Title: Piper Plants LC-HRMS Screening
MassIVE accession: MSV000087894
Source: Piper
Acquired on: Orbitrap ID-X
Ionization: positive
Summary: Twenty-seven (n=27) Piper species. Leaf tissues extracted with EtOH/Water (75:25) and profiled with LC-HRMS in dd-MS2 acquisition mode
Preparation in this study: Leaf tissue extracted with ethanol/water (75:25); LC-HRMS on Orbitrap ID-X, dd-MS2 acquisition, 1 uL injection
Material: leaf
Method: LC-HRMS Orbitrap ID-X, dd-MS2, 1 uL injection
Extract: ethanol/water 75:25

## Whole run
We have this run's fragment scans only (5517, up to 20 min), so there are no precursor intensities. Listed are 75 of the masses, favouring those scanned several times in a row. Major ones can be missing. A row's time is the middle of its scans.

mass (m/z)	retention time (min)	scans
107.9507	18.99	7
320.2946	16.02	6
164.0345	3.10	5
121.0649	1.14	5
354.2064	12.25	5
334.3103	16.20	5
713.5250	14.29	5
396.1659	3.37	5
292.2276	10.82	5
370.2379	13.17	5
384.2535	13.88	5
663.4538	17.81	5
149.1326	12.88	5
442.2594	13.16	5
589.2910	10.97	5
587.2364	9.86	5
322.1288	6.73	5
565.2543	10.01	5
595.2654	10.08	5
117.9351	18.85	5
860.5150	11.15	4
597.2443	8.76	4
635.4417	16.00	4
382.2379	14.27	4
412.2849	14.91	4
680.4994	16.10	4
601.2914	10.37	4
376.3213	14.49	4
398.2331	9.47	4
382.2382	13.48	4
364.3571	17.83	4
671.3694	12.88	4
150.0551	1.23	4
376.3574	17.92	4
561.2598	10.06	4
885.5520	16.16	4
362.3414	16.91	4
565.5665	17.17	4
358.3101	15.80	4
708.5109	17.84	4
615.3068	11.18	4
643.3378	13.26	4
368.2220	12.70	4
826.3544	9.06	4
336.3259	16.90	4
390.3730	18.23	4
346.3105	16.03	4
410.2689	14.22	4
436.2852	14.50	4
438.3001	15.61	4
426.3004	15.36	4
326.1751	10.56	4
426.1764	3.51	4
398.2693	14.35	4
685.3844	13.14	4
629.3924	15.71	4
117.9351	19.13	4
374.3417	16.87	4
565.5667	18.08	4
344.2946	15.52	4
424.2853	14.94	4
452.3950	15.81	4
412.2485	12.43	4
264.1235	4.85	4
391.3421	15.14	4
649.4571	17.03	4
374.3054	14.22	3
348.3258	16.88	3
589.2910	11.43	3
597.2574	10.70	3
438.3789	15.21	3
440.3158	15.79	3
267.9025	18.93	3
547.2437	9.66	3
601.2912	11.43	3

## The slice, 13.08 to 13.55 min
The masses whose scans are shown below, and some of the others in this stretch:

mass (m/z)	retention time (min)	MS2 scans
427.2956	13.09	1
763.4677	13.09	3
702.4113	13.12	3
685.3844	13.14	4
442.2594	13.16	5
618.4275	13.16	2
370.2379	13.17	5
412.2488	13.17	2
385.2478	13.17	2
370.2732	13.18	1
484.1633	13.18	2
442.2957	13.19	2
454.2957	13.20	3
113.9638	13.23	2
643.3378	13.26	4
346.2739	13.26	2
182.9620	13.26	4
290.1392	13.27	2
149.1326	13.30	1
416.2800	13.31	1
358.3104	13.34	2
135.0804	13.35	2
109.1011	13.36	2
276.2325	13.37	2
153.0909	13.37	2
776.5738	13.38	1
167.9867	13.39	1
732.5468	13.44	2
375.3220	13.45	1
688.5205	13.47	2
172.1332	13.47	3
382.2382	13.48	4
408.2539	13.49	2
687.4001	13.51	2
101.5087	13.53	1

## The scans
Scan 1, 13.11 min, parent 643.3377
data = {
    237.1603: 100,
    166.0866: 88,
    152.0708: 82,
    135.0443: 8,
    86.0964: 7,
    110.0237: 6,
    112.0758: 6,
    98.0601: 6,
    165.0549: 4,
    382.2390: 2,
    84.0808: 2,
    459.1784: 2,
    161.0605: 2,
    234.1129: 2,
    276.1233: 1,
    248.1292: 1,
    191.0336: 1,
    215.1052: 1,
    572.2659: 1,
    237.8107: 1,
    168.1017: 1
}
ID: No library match. Formula candidates: C38H47N2O7+, score 0.13. Low-mass fragments fit 166.0866 C9H12NO2+, 152.0708 C8H10NO2+, 112.0758 C6H10NO+, 110.0237 C5H4NO2+, 98.0601 C5H8NO+, 86.0964 C5H12N+.

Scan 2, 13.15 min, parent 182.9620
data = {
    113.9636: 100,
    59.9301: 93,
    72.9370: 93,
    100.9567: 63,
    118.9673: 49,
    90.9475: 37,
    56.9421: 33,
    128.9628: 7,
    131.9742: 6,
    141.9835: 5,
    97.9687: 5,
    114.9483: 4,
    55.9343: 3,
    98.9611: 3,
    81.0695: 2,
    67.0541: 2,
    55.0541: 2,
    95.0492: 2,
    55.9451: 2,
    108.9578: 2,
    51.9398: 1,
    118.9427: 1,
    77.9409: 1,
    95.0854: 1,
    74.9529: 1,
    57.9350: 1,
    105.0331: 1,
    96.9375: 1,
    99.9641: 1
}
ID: Likely inorganic or metal-containing ion.

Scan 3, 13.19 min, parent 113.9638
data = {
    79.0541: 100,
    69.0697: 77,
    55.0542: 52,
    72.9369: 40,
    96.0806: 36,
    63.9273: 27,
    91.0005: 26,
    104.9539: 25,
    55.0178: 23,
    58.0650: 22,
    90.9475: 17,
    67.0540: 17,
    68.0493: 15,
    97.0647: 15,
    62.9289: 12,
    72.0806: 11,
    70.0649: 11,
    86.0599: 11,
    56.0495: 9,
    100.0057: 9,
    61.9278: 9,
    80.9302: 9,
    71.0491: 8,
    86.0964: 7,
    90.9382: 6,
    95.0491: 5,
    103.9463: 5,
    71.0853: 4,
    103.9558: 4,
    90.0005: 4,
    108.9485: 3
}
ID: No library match. Formula: undetermined.

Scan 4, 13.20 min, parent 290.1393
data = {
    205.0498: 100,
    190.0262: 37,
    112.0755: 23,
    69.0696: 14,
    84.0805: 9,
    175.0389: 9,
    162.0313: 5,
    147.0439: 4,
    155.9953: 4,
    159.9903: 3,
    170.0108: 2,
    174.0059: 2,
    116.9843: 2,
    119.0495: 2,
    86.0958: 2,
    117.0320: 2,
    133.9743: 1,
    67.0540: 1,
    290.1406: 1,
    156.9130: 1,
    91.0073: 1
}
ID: [M+H]+ of C16H19NO4; a weak lead is COc1cc2c(cc1C=CC(=O)N1CCCCC1)OCO2 or something close to it.
Possible structures for C16H19NO4 [M+H]+ (probability): COc1cc2c(cc1C=CC(=O)N1CCCCC1)OCO2 (40%); COc1cc(C=CC(=O)N2CCCCC2)cc2c1OCO2 (4%); something else (56%)
Assigned peaks: m/z 69.0696 C5H9+; m/z 84.0805 C5H10N+; m/z 112.0755 C6H10NO+; m/z 175.0389 C10H7O3+; m/z 190.0262 C10H6O4+•; m/z 205.0498 C11H9O4+; m/z 290.1406 C16H20NO4+ (precursor)

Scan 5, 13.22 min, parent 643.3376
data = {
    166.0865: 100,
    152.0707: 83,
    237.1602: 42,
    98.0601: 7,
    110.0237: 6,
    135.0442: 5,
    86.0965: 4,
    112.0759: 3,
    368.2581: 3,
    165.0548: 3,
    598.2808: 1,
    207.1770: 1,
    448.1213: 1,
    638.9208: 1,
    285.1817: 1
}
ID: Best ion formula, uncertain: C38H47N2O7+. Class: Benzodioxoles. A better scan would help confirm this.
Assigned peaks: m/z 86.0965 C5H12N+; m/z 98.0601 C5H8NO+; m/z 110.0237 C5H4NO2+; m/z 135.0442 C8H7O2+; m/z 152.0707 C8H10NO2+; m/z 166.0865 C9H12NO2+; m/z 237.1602 C13H21N2O2+

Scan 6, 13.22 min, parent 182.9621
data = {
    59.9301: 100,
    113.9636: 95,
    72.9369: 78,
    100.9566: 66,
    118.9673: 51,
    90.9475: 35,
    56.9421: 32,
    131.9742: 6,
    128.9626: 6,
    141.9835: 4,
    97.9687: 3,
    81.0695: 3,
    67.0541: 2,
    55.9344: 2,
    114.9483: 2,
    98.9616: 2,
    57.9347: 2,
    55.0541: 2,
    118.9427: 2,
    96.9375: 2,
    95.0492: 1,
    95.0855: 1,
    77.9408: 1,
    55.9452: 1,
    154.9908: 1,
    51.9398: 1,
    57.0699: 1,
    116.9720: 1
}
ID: Likely inorganic or metal-containing ion.

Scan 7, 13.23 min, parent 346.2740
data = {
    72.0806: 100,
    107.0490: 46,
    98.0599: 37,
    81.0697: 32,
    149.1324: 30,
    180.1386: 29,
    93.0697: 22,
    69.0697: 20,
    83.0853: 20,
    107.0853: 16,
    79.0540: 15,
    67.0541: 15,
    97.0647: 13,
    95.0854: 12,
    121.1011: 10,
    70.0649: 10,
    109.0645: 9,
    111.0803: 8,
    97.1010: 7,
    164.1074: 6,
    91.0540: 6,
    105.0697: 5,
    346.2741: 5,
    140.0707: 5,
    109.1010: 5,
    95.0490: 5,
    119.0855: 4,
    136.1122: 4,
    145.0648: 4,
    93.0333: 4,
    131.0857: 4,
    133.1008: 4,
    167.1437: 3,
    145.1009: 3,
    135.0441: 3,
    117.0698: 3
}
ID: Ion C22H36NO2+, likely [M+H]+ of C22H35NO2; structure open.
Assigned peaks: m/z 67.0541 C5H7+; m/z 69.0697 C5H9+; m/z 70.0649 C4H8N+; m/z 72.0806 C4H10N+; m/z 79.0540 C6H7+; m/z 81.0697 C6H9+; m/z 83.0853 C6H11+; m/z 91.0540 C7H7+; m/z 93.0697 C7H9+; m/z 95.0490 C6H7O+; m/z 95.0854 C7H11+; m/z 97.0647 C6H9O+; m/z 97.1010 C7H13+; m/z 98.0599 C5H8NO+; m/z 105.0697 C8H9+; m/z 107.0490 C7H7O+; m/z 107.0853 C8H11+; m/z 109.0645 C7H9O+; m/z 109.1010 C8H13+; m/z 111.0803 C7H11O+; m/z 119.0855 C9H11+; m/z 121.1011 C9H13+; m/z 140.0707 C7H10NO2+; m/z 149.1324 C11H17+; m/z 164.1074 C10H14NO+; m/z 180.1386 C11H18NO+; m/z 346.2741 C22H36NO2+ (precursor)

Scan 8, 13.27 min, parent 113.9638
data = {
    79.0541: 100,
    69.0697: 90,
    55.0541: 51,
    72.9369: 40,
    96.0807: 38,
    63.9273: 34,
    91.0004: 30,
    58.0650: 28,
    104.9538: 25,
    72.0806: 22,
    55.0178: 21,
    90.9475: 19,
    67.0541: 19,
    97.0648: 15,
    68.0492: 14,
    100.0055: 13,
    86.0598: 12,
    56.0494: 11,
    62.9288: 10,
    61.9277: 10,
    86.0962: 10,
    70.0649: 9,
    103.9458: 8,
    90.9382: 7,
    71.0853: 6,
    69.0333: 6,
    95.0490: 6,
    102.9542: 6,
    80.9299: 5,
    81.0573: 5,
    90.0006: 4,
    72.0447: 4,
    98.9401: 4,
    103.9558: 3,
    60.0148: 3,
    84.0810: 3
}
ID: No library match. Formula: undetermined.

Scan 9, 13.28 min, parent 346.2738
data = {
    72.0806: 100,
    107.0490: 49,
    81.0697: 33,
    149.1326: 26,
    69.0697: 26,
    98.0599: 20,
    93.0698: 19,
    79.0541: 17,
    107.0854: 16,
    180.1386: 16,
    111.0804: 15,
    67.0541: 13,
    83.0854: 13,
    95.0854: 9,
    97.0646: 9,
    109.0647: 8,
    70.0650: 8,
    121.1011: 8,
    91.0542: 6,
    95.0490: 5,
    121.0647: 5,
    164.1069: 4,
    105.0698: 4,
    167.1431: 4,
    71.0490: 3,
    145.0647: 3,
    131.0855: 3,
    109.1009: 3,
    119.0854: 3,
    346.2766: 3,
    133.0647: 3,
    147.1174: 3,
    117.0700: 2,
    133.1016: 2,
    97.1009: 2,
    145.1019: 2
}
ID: Ion C22H36NO2+, likely [M+H]+ of C22H35NO2; structure open.
Assigned peaks: m/z 67.0541 C5H7+; m/z 69.0697 C5H9+; m/z 70.0650 C4H8N+; m/z 72.0806 C4H10N+; m/z 79.0541 C6H7+; m/z 81.0697 C6H9+; m/z 83.0854 C6H11+; m/z 91.0542 C7H7+; m/z 93.0698 C7H9+; m/z 95.0490 C6H7O+; m/z 95.0854 C7H11+; m/z 97.0646 C6H9O+; m/z 98.0599 C5H8NO+; m/z 107.0490 C7H7O+; m/z 107.0854 C8H11+; m/z 109.0647 C7H9O+; m/z 111.0804 C7H11O+; m/z 121.0647 C8H9O+; m/z 121.1011 C9H13+; m/z 149.1326 C11H17+; m/z 180.1386 C11H18NO+; m/z 346.2766 C22H36NO2+ (precursor)

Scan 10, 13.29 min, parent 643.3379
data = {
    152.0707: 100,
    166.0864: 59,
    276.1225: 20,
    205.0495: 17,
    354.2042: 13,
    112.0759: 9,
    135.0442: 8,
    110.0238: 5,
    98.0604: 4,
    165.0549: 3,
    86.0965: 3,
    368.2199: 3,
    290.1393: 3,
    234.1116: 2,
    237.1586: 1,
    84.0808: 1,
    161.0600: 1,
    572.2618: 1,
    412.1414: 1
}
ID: Ion C38H47N2O7+, likely [M+H]+ of C38H46N2O7; structure open. A better scan would help confirm this.
Assigned peaks: m/z 110.0238 C5H4NO2+; m/z 112.0759 C6H10NO+; m/z 135.0442 C8H7O2+; m/z 152.0707 C8H10NO2+; m/z 166.0864 C9H12NO2+; m/z 205.0495 C11H9O4+; m/z 276.1225 C15H18NO4+; m/z 354.2042 C19H30O6+•

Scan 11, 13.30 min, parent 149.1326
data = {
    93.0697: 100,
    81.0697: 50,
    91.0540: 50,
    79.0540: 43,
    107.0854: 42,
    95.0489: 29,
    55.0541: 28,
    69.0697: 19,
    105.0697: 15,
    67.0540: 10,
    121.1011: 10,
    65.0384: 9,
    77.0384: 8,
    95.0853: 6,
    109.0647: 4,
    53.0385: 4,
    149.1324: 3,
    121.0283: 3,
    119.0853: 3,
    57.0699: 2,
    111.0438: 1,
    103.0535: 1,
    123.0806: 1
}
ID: Ion formula C11H17+; adduct and structure open.
Assigned peaks: m/z 55.0541 C4H7+; m/z 65.0384 C5H5+; m/z 67.0540 C5H7+; m/z 69.0697 C5H9+; m/z 77.0384 C6H5+; m/z 79.0540 C6H7+; m/z 81.0697 C6H9+; m/z 91.0540 C7H7+; m/z 93.0697 C7H9+; m/z 95.0853 C7H11+; m/z 105.0697 C8H9+; m/z 107.0854 C8H11+; m/z 121.1011 C9H13+; m/z 149.1324 C11H17+ (precursor)

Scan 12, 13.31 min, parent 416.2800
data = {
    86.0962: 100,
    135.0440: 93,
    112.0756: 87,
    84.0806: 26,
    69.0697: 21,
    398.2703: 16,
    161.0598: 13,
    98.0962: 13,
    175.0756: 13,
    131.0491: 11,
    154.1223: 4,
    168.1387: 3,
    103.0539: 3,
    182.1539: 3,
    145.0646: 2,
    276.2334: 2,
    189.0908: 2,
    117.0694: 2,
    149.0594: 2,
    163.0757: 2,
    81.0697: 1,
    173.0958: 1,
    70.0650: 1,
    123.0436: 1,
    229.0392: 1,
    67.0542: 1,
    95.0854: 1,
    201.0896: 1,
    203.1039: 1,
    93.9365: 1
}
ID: Ion C25H38NO4+, likely [M+H]+ of C25H37NO4; structure open.
Assigned peaks: m/z 69.0697 C5H9+; m/z 84.0806 C5H10N+; m/z 86.0962 C5H12N+; m/z 98.0962 C6H12N+; m/z 112.0756 C6H10NO+; m/z 131.0491 C9H7O+; m/z 135.0440 C8H7O2+; m/z 154.1223 C9H16NO+; m/z 161.0598 C10H9O2+; m/z 175.0756 C11H11O2+; m/z 398.2703 C25H36NO3+

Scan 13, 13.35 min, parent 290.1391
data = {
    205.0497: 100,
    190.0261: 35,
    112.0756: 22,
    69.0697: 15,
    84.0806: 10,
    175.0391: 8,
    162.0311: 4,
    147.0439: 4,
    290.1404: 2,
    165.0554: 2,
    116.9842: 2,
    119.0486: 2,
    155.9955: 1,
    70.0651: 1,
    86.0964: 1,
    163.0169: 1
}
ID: Ion formula C16H20NO4+; adduct and structure open.
Assigned peaks: m/z 69.0697 C5H9+; m/z 84.0806 C5H10N+; m/z 112.0756 C6H10NO+; m/z 175.0391 C10H7O3+; m/z 190.0261 C10H6O4+•; m/z 205.0497 C11H9O4+; m/z 290.1404 C16H20NO4+ (precursor)

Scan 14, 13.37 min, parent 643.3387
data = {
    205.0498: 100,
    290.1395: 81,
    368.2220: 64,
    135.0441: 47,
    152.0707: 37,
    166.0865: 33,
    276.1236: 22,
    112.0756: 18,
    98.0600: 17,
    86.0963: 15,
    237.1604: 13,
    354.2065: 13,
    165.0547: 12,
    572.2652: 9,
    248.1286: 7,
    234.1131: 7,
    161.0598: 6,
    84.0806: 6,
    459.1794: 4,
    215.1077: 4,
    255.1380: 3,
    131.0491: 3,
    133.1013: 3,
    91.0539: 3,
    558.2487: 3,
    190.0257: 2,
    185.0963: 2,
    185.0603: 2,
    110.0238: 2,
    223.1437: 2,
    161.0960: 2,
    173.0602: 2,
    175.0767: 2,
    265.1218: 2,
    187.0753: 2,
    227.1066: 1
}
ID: Ion C38H47N2O7+, likely [M+H]+ of C38H46N2O7; structure open. Class: Benzodioxoles.
Assigned peaks: m/z 84.0806 C5H10N+; m/z 86.0963 C5H12N+; m/z 98.0600 C5H8NO+; m/z 112.0756 C6H10NO+; m/z 135.0441 C8H7O2+; m/z 152.0707 C8H10NO2+; m/z 161.0598 C10H9O2+; m/z 165.0547 C9H9O3+; m/z 166.0865 C9H12NO2+; m/z 205.0498 C11H9O4+; m/z 234.1131 C13H16NO3+; m/z 237.1604 C13H21N2O2+; m/z 248.1286 C14H18NO3+; m/z 276.1236 C15H18NO4+; m/z 290.1395 C16H20NO4+; m/z 354.2065 C22H28NO3+; m/z 368.2220 C23H30NO3+; m/z 572.2652 C34H38NO7+

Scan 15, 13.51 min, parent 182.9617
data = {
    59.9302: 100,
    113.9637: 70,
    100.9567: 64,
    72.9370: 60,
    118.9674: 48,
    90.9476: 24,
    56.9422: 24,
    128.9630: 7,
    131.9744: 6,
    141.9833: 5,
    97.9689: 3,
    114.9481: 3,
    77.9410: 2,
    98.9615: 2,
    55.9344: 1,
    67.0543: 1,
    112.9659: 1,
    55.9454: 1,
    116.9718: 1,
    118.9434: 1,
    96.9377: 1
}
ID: Likely inorganic or metal-containing ion.

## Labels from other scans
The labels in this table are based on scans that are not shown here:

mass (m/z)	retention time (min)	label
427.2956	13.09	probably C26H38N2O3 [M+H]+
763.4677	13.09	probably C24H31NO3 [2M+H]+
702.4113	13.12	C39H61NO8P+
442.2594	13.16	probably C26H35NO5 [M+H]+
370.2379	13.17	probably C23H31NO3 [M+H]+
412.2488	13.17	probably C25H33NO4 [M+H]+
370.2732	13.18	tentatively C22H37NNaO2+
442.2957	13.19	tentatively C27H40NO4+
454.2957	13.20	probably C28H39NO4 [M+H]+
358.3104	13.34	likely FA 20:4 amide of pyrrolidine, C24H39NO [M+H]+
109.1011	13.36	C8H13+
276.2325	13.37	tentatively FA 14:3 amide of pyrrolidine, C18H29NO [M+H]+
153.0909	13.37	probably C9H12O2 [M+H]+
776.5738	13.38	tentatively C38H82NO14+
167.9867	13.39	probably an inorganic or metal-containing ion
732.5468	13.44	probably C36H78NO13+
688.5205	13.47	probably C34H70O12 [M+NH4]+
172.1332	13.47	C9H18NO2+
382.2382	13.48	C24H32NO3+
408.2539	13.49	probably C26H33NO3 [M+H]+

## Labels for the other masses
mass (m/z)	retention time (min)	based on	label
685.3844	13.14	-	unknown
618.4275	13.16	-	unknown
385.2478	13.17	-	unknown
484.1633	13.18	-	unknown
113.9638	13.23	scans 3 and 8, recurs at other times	unknown (perhaps background, or a peak's tail)
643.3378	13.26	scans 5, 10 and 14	probably C38H46N2O7 [M+H]+
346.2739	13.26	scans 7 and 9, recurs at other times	probably C22H35NO2 [M+H]+ (perhaps background, or a peak's tail)
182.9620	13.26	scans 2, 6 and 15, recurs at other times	probably an inorganic or metal-containing ion (perhaps background, or a peak's tail)
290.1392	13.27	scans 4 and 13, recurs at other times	tentatively COc1cc2c(cc1C=CC(=O)N1CCCCC1)OCO2 or an isomer, C16H19NO4 [M+H]+ (perhaps background, or a peak's tail)
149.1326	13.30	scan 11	C11H17+
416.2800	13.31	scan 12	probably C25H37NO4 [M+H]+
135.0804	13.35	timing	probably [M+H-H2O]+ of the molecule that gives 153.0909 (C9H12O2)
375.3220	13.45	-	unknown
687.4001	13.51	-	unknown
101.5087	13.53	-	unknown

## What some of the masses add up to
- At 13.37 min, 2 masses probably come from one molecule, C9H12O2: 153.0909 [M+H]+ and 135.0804 [M+H-H2O]+.